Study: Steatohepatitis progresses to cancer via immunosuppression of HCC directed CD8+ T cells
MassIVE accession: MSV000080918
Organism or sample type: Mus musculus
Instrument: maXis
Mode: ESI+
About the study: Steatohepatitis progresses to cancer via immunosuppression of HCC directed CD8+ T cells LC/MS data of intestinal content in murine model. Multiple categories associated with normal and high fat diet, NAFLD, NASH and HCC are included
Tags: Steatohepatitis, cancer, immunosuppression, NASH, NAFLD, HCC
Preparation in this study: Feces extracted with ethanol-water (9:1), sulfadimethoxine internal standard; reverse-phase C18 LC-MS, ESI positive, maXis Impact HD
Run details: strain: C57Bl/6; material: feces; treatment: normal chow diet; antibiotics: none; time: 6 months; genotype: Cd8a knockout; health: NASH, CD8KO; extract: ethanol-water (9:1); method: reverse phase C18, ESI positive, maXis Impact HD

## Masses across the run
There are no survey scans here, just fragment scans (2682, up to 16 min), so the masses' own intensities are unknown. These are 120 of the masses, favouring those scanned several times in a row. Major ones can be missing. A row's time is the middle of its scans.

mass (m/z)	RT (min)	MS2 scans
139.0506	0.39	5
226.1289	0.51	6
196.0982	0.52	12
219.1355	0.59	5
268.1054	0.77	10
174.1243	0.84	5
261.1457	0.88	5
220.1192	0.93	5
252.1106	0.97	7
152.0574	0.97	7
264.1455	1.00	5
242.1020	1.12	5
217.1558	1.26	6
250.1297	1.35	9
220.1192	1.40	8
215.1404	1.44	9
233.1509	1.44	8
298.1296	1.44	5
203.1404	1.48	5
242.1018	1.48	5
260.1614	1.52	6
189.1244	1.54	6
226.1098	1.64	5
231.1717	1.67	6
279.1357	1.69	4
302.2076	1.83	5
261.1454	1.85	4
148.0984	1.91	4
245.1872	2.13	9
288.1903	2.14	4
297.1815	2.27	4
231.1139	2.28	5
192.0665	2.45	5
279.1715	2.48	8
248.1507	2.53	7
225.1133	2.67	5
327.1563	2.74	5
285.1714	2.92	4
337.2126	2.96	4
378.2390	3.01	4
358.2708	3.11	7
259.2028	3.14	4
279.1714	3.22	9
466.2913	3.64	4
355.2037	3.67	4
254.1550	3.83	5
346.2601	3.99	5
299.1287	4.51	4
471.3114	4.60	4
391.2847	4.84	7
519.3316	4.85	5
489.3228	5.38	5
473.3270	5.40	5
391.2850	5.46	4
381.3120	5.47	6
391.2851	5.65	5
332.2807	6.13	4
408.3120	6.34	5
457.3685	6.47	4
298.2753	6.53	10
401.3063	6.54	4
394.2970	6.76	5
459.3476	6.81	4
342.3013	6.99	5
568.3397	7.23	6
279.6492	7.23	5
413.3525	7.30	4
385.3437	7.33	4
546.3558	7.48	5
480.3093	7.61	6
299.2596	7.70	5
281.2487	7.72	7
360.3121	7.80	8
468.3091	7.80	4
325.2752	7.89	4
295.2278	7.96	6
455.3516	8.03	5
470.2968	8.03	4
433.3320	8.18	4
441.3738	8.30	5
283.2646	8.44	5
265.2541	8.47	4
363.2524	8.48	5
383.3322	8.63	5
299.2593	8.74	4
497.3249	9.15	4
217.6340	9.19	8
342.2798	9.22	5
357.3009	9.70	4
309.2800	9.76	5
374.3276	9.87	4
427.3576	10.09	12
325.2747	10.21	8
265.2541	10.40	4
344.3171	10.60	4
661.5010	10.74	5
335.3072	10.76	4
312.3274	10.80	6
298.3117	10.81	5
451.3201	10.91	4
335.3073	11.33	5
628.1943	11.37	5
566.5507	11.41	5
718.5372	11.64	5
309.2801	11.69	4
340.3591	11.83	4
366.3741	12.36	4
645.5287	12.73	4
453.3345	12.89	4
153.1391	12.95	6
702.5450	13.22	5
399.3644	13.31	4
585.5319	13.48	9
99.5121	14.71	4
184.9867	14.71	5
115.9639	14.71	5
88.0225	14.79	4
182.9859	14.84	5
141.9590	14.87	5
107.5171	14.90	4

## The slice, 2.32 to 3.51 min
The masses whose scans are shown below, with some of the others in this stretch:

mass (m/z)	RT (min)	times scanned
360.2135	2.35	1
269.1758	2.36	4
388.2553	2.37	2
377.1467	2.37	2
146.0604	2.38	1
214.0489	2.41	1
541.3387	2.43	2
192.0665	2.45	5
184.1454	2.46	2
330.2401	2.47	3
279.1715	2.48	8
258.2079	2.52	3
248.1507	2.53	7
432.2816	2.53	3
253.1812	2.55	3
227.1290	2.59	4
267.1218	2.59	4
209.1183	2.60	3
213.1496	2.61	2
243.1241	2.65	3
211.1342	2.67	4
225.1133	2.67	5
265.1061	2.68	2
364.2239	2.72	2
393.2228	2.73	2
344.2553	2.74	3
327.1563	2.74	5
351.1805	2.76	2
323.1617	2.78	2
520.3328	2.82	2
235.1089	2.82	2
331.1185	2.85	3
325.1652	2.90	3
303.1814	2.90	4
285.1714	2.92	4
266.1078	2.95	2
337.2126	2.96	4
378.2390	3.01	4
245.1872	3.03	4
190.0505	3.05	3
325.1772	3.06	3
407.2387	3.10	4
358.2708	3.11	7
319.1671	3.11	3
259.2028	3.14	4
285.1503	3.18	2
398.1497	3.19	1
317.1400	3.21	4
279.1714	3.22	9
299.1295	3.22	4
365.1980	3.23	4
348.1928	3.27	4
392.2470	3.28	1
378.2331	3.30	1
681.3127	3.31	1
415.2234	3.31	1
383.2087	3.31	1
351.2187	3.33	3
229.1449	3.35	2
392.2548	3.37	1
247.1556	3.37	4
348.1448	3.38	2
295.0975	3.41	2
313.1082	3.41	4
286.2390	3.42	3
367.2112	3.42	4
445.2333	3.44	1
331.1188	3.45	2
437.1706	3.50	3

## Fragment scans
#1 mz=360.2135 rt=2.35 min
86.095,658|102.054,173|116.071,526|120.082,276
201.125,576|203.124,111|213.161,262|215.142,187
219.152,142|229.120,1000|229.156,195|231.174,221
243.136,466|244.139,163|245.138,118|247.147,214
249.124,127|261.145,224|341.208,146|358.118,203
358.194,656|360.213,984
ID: Best ion formula, uncertain: C16H30N3O6+.
Peak formulas, by exact mass:
  360.213 = C16H30N3O6+ (precursor)
  261.145 = C11H21N2O5+ (C5H9NO lost)
  249.124 = C13H17N2O3+
  247.147 = C14H19N2O2+
  229.156 = C11H21N2O3+ (C5H9NO3 lost)
  229.120 = C10H17N2O4+ (C6H13NO2 lost)
  213.161 = C11H21N2O2+ (C5H9NO4 lost)
  201.125 = C9H17N2O3+ (C7H13NO3 lost)
  116.071 = C5H10NO2+
  102.054 = C4H8NO2+
Possible structures for C16H29N3O6 [M+H]+ (probability):
  Ile-Glu-Val, CCC(C)C(N)C(=O)NC(CCC(=O)O)C(=O)NC(C(=O)O)C(C)C 0.09
  Leu-Glu-Val, CC(C)CC(N)C(=O)NC(CCC(=O)O)C(=O)NC(C(=O)O)C(C)C 0.07
  Glu-Val-Leu, CC(C)CC(NC(=O)C(NC(=O)C(N)CCC(=O)O)C(C)C)C(=O)O 0.05
  Val-Glu-Ile, CCC(C)C(NC(=O)C(CCC(=O)O)NC(=O)C(N)C(C)C)C(=O)O 0.05
  none of these 0.74

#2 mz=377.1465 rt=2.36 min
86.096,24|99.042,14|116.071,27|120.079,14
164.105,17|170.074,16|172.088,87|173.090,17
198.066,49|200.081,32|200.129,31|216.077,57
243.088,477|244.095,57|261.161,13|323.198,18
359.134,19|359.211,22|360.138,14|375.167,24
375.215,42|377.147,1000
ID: Level 3: C17H20N4O6 | [M+H]+ | Riboflavin or isomer | Cc1cc2nc3c(=O)[nH]c(=O)nc-3n(CC(O)C(O)C(O)CO)c2cc1C. (Pteridines and derivatives).
Peak formulas, by exact mass:
  377.147 = C17H21N4O6+ (precursor)
  359.134 = C17H19N4O5+ (H2O lost)
  200.081 = C11H10N3O+ (C6H11NO5 lost)
  198.066 = C11H8N3O+ (C6H13NO5 lost)
  172.088 = C10H10N3+

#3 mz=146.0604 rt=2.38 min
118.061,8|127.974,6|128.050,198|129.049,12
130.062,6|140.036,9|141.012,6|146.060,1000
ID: Ion formula C9H8NO+; adduct and structure open. This scan alone may not settle the call.
Peak formulas, by exact mass:
  146.060 = C9H8NO+ (precursor)
  128.050 = C9H6N+ (H2O lost)

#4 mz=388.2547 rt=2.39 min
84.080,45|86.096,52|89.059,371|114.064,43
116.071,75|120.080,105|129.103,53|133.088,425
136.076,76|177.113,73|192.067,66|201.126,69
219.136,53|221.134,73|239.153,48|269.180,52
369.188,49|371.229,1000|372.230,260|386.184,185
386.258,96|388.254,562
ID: Ion formula C16H38NO9+; adduct and structure open. Likely class: Organooxygen compounds. This scan alone may not settle the call.
Peak formulas, by exact mass:
  388.254 = C16H38NO9+ (precursor)
  371.229 = C16H35O9+ (NH3 lost)
  177.113 = C8H17O4+
  89.059 = C4H9O2+

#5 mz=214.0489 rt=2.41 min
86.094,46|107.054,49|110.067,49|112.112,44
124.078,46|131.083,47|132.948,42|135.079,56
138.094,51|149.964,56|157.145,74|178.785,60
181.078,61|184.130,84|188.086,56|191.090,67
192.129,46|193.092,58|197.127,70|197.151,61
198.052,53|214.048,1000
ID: Best ion formula, uncertain: C10H9NNaO3+. Another ion of the same compound would help confirm this.

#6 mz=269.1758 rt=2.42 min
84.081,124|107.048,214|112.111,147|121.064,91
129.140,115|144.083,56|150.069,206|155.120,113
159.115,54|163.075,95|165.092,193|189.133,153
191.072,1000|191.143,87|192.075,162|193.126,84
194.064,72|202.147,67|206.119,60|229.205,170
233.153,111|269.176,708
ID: Precursor loses 2 H2O to 233.153. By mass alone: 129.140 C7H17N2+, 112.111 C7H14N+, 84.081 C5H10N+.

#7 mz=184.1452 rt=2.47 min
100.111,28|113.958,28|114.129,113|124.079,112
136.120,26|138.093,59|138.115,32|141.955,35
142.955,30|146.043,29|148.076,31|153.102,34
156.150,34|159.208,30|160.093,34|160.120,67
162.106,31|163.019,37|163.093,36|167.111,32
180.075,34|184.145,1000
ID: Best ion formula, uncertain: C9H18N3O+. The call may need more than this one scan.

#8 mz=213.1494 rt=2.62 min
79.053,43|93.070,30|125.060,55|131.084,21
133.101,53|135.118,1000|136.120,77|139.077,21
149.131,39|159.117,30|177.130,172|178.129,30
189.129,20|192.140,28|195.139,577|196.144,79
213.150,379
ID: Likely formula C12H20O3 ([M+H]+, ion C12H21O3+).
Peak formulas, by exact mass:
  213.150 = C12H21O3+ (precursor)
  195.139 = C12H19O2+ (H2O lost)
  135.118 = C10H15+ (C2H6O3 lost)
  133.101 = C10H13+
  125.060 = C7H9O2+ (C5H12O lost)
  79.053 = C6H7+ (C6H14O3 lost)
Possible structures for C12H20O3 [M+H]+ (probability):
  cucurbic acid, CCC=CCC1C(O)CCC1CC(=O)O 0.49
  CCC=CCC1CCC(O)C1CC(=O)O 0.04
  CCCCCC12OC(=O)CC1CCC2O 0.03
  none of these 0.44

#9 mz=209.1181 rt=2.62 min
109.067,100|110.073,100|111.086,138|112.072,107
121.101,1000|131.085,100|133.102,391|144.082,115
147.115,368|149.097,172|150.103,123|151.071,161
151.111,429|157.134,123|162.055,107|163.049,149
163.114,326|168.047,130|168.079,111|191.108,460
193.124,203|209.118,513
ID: Ion formula C12H17O3+; adduct and structure open.
Peak formulas, by exact mass:
  209.118 = C12H17O3+ (precursor)
  191.108 = C12H15O2+ (H2O lost)
  151.111 = C10H15O+ (C2H2O2 lost)
  149.097 = C10H13O+ (C2H4O2 lost)
  133.102 = C10H13+ (C2H4O3 lost)
  131.085 = C10H11+ (C2H6O3 lost)
  121.101 = C9H13+ (C3H4O3 lost)

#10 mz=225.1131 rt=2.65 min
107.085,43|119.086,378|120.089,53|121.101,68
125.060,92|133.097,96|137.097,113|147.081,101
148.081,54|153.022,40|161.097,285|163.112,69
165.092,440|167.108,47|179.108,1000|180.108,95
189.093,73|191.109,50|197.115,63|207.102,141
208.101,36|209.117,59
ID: Ion formula C12H17O4+; adduct and structure open.
Peak formulas, by exact mass:
  207.102 = C12H15O3+ (H2O lost)
  189.093 = C12H13O2+ (2 H2O lost)
  179.108 = C11H15O2+ (CH2O2 lost)
  167.108 = C10H15O2+ (C2H2O2 lost)
  165.092 = C10H13O2+ (C2H4O2 lost)
  163.112 = C11H15O+ (CH2O3 lost)
  161.097 = C11H13O+ (CH2O2 + H2O lost)
  147.081 = C10H11O+ (C2H6O3 lost)
  137.097 = C9H13O+ (C3H4O3 lost)
  125.060 = C7H9O2+ (C5H8O2 lost)
  121.101 = C9H13+ (C3H4O4 lost)
  119.086 = C9H11+ (C3H6O4 lost)
  107.085 = C8H11+ (C4H6O4 lost)

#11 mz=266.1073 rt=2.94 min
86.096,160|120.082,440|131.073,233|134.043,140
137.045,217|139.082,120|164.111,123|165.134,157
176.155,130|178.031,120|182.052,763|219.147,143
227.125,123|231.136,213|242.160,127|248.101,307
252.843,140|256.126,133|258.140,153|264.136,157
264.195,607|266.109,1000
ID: [M+H]+ of C11H15N5OS; best candidate, uncertain: CSc1nc(NCC=C(C)CO)c2[nH]cnc2n1.

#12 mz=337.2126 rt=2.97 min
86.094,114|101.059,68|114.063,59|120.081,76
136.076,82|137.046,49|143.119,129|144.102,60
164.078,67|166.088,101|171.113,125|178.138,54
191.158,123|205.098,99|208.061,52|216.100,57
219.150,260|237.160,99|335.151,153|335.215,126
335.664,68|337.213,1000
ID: By mass alone: 143.119 C7H15N2O+, 120.081 C8H10N+. Commonly read as 120.081 (phenylalanine immonium), though other structures fit.

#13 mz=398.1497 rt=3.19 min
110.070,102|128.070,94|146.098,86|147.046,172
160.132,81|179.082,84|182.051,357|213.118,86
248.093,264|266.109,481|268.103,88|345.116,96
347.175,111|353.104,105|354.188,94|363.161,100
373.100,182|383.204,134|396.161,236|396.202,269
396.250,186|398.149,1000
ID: Best ion formula, uncertain: C16H24N5O5S+.
Peak formulas, by exact mass:
  398.149 = C16H24N5O5S+ (precursor)
  266.109 = C11H16N5OS+ (C5H8O4 lost)
  179.082 = C9H11N2O2+
  147.046 = C9H7O2+
  128.070 = C6H10NO2+
Possible structures for C16H23N5O5S [M+H]+ (probability):
  2-Methylthioribosyl-trans-zeatin, CSc1nc(NCC=C(C)CO)c2ncn(C3OC(CO)C(O)C3O)c2n1 0.38
  CSc1nc(NC(O)C=C(C)C)c2ncn(C3OC(CO)C(O)C3O)c2n1 0.03
  none of these 0.59

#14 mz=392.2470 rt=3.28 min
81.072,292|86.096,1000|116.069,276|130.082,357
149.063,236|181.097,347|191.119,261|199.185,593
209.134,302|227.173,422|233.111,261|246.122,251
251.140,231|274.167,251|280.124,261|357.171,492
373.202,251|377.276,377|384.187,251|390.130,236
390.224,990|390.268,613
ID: By mass alone: 86.096 C5H12N+. Commonly read as 86.096 (leucine or isoleucine immonium), though other structures fit.

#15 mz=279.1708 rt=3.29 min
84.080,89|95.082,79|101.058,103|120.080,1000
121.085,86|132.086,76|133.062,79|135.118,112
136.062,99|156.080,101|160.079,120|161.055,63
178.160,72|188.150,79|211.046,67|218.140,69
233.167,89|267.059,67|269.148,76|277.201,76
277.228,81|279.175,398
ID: Likely formula C15H22N2O3 ([M+H]+, ion C15H23N2O3+). Likely class: Carboxylic acids and derivatives.
Peak formulas, by exact mass:
  233.167 = C14H21N2O+ (CH2O2 lost)
  178.160 = C12H20N+ (C3H3NO3 lost)
  135.118 = C10H15+ (C5H8N2O3 lost)
  133.062 = C4H9N2O3+ (C11H14 lost)
  120.080 = C8H10N+ (C7H13NO3 lost)
  84.080 = C5H10N+ (C10H13NO3 lost)

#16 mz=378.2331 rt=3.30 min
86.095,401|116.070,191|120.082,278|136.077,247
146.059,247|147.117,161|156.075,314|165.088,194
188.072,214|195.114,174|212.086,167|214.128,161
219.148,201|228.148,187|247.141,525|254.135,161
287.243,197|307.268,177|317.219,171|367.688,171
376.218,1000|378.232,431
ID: By mass alone: 147.117 C11H15+, 136.077 C8H10NO+, 120.082 C8H10N+, 116.070 C5H10NO2+. Commonly read as 136.077 (tyrosine immonium), 120.082 (phenylalanine immonium), though other structures fit.

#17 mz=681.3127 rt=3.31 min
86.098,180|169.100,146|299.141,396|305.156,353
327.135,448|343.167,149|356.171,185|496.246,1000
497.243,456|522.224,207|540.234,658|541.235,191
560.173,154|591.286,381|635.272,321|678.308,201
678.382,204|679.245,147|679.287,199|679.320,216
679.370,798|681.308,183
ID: Precursor loses C2H6O to 635.272. By mass alone: 86.098 C5H12N+. Commonly read as 86.098 (leucine or isoleucine immonium), though other structures fit.

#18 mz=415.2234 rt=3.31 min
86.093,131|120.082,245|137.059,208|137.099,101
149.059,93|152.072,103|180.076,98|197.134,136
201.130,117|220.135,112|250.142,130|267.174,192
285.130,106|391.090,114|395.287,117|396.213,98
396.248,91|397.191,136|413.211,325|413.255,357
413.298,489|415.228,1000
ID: Likely formula C23H30N2O5 ([M+H]+, ion C23H31N2O5+). This scan alone may not settle the call.
Peak formulas, by exact mass:
  415.228 = C23H31N2O5+ (precursor)
  285.130 = C21H17O+
  267.174 = C19H23O+ (C4H8N2O4 lost)
  220.135 = C13H18NO2+ (C10H13NO3 lost)
  197.134 = C15H17+
  152.072 = C8H10NO2+
  149.059 = C9H9O2+
  137.059 = C8H9O2+
  120.082 = C8H10N+

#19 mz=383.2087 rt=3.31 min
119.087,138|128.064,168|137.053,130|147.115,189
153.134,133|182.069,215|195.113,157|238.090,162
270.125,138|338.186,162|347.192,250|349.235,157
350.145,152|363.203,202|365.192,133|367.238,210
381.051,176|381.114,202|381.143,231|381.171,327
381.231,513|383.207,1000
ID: Precursor loses HF to 363.203, CH3NO to 338.186. By mass alone: 119.087 C9H11+.

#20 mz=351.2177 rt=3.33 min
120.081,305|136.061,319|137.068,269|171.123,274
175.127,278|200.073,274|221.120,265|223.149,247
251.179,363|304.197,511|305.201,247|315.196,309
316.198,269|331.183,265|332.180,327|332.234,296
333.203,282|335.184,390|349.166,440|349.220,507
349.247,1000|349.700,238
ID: Precursor loses 2 H2O to 315.196. By mass alone: 120.081 C8H10N+. Commonly read as 120.081 (phenylalanine immonium), though other structures fit.

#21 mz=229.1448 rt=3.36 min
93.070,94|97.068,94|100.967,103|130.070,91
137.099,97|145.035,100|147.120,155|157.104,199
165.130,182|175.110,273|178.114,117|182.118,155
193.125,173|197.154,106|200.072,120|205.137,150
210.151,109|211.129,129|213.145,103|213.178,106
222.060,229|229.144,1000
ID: Ion formula C12H21O4+; adduct and structure open. This scan alone may not settle the call.

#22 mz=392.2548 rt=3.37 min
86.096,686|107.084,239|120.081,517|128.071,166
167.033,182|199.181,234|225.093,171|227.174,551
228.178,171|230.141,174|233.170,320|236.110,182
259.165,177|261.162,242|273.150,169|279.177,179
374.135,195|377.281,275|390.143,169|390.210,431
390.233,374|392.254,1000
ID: Best ion formula, uncertain: C21H34N3O4+.

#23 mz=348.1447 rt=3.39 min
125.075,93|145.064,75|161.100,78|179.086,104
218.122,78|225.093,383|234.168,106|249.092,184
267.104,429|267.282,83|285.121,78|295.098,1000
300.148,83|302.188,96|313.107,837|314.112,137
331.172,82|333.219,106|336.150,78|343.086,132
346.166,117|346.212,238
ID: Best ion formula, uncertain: C18H22NO6+.
Peak formulas, by exact mass:
  313.107 = C18H17O5+ (H2O + NH3 lost)
  295.098 = C18H15O4+ (2 H2O + NH3 lost)
  267.104 = C17H15O3+
  249.092 = C17H13O2+
  225.093 = C15H13O2+ (C3H9NO4 lost)
  179.086 = C14H11+ (C4H11NO6 lost)
  145.064 = C10H9O+

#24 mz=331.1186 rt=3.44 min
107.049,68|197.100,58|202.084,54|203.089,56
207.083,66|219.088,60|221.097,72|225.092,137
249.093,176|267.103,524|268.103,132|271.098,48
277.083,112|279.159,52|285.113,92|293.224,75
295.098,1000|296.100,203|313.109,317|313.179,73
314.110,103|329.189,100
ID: Likely formula C18H18O6 ([M+H]+, ion C18H19O6+).
Peak formulas, by exact mass:
  313.109 = C18H17O5+ (H2O lost)
  295.098 = C18H15O4+ (2 H2O lost)
  285.113 = C17H17O4+ (CH2O2 lost)
  271.098 = C16H15O4+ (C2H4O2 lost)
  267.103 = C17H15O3+ (CH2O2 + H2O lost)
  249.093 = C17H13O2+
  225.092 = C15H13O2+ (C3H6O4 lost)
  221.097 = C16H13O+ (C2H6O5 lost)
  107.049 = C7H7O+
Possible structures for C18H18O6 [M+H]+ (probability):
  O=C(O)CCc1ccc(O)c(-c2cc(CCC(=O)O)ccc2O)c1 0.25
  O=C(O)CCc1ccc(Oc2cc(CCC(=O)O)ccc2O)cc1 0.08
  none of these 0.67

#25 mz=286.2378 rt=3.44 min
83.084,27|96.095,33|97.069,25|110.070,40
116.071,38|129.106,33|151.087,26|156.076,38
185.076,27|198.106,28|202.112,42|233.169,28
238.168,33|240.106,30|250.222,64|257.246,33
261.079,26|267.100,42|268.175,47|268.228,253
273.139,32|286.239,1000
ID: Best ion formula, uncertain: C16H32NO3+.

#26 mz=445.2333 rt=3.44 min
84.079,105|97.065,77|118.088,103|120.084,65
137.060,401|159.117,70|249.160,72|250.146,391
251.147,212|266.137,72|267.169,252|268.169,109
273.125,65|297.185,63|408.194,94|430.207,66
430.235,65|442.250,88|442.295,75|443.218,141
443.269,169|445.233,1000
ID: Best ion formula, uncertain: C24H33N2O6+.
Peak formulas, by exact mass:
  445.233 = C24H33N2O6+ (precursor)
  297.185 = C20H25O2+ (C4H8N2O4 lost)
  273.125 = C15H17N2O3+ (C9H16O3 lost)
  267.169 = C14H23N2O3+ (C10H10O3 lost)
  266.137 = C14H20NO4+ (C10H13NO2 lost)
  250.146 = C14H20NO3+ (C10H13NO3 lost)
  249.160 = C14H21N2O2+ (C10H12O4 lost)
  159.117 = C12H15+
  137.060 = C8H9O2+
  118.088 = C5H12NO2+
  97.065 = C6H9O+
Possible structures for C24H32N2O6 [M+H]+ (probability):
  JBIR-94, COc1cc(CCC(=O)NCCCCNC(=O)CCc2ccc(O)c(OC)c2)ccc1O 0.33
  none of these 0.67

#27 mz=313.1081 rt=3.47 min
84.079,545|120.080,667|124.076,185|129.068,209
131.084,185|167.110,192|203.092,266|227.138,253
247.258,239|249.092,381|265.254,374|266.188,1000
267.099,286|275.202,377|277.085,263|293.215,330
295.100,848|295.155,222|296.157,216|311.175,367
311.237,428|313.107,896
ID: Elutes with scan 24, and together they fit one molecule, C18H18O6, as [M+H]+ there and [M+H-H2O]+ here. Without that clue: Precursor loses 2 H2O to 277.085, CH2O2 + H2O to 249.092.

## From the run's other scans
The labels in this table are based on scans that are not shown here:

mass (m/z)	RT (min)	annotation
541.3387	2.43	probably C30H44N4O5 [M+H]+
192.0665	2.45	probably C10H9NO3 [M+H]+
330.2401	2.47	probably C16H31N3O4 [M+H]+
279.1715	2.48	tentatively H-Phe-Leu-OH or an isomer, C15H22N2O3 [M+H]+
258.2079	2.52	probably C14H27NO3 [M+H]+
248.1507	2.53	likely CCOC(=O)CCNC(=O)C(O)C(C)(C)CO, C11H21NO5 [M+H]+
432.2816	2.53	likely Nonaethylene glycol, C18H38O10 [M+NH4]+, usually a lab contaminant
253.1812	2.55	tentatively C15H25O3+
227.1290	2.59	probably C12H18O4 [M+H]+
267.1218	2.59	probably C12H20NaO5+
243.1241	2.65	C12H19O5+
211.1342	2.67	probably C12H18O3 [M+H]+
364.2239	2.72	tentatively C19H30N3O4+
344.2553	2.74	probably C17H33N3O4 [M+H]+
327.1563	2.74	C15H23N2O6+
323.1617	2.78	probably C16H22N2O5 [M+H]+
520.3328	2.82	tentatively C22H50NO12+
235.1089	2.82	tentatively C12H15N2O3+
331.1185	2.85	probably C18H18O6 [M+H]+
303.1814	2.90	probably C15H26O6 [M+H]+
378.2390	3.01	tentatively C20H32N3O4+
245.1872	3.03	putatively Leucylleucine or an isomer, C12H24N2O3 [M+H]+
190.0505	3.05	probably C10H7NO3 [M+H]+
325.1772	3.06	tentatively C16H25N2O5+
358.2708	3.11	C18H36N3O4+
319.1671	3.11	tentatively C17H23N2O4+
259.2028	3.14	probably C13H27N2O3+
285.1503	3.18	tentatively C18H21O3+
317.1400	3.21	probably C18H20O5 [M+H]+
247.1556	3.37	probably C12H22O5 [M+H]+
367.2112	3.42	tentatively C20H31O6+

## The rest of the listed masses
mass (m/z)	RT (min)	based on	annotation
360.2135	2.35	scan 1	tentatively C16H30N3O6+
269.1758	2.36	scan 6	no label
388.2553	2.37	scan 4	probably C16H38NO9+
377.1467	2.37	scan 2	tentatively Riboflavin or an isomer, C17H20N4O6 [M+H]+
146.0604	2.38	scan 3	probably C9H8NO+
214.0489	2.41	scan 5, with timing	probably [M+Na]+ of the molecule that gives 192.0665 (C10H9NO3)
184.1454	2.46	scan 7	tentatively C9H18N3O+
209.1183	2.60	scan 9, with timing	probably [M+H-H2O]+ of the molecule that gives 227.1290 (C12H18O4)
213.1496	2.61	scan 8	probably C12H20O3 [M+H]+
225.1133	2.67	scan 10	C12H17O4+
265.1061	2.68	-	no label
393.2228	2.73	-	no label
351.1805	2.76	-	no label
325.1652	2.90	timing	probably [M+Na]+ of the molecule that gives 303.1814 (C15H26O6)
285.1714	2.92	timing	probably [M+H-H2O]+ of the molecule that gives 303.1814 (C15H26O6)
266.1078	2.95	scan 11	tentatively CSc1nc(NCC=C(C)CO)c2[nH]cnc2n1, C11H15N5OS [M+H]+
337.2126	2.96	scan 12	no label
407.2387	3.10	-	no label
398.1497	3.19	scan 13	tentatively C16H24N5O5S+
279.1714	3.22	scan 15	probably C15H22N2O3 [M+H]+
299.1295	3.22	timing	probably [M+H-H2O]+ of the molecule that gives 317.1400 (C18H20O5)
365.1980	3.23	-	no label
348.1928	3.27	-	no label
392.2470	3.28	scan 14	no label
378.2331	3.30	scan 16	no label
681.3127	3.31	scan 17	no label
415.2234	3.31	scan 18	probably C23H30N2O5 [M+H]+
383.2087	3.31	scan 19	no label
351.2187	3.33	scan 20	no label
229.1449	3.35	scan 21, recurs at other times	probably C12H21O4+ (perhaps background, or a peak's tail)
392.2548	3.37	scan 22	tentatively C21H34N3O4+
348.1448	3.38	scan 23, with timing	probably [M+NH4]+ of the molecule that gives 331.1188 (C18H18O6)
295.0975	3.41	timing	probably [M+H-2H2O]+ of the molecule that gives 331.1188 (C18H18O6)
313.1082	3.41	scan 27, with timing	probably [M+H-H2O]+ of the molecule that gives 331.1188 (C18H18O6)
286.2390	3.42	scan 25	tentatively C16H32NO3+
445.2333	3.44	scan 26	tentatively C24H33N2O6+
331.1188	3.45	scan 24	probably C18H18O6 [M+H]+
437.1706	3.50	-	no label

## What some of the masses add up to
- At 2.45 min, 2 masses probably come from one molecule, C10H9NO3: 192.0665 [M+H]+ and 214.0489 [M+Na]+.
- At 2.59 min, 2 masses probably come from one molecule, C12H18O4: 227.1290 [M+H]+ and 209.1183 [M+H-H2O]+.
- At 2.90 min, 3 masses probably come from one molecule, C15H26O6: 303.1814 [M+H]+, 325.1652 [M+Na]+ and 285.1714 [M+H-H2O]+.
- At 3.21 min, 2 masses probably come from one molecule, C18H20O5: 317.1400 [M+H]+ and 299.1295 [M+H-H2O]+.
- At 3.45 min, 4 masses probably come from one molecule, C18H18O6: 331.1188 [M+H]+, 348.1448 [M+NH4]+, 313.1082 [M+H-H2O]+ and 295.0975 [M+H-2H2O]+.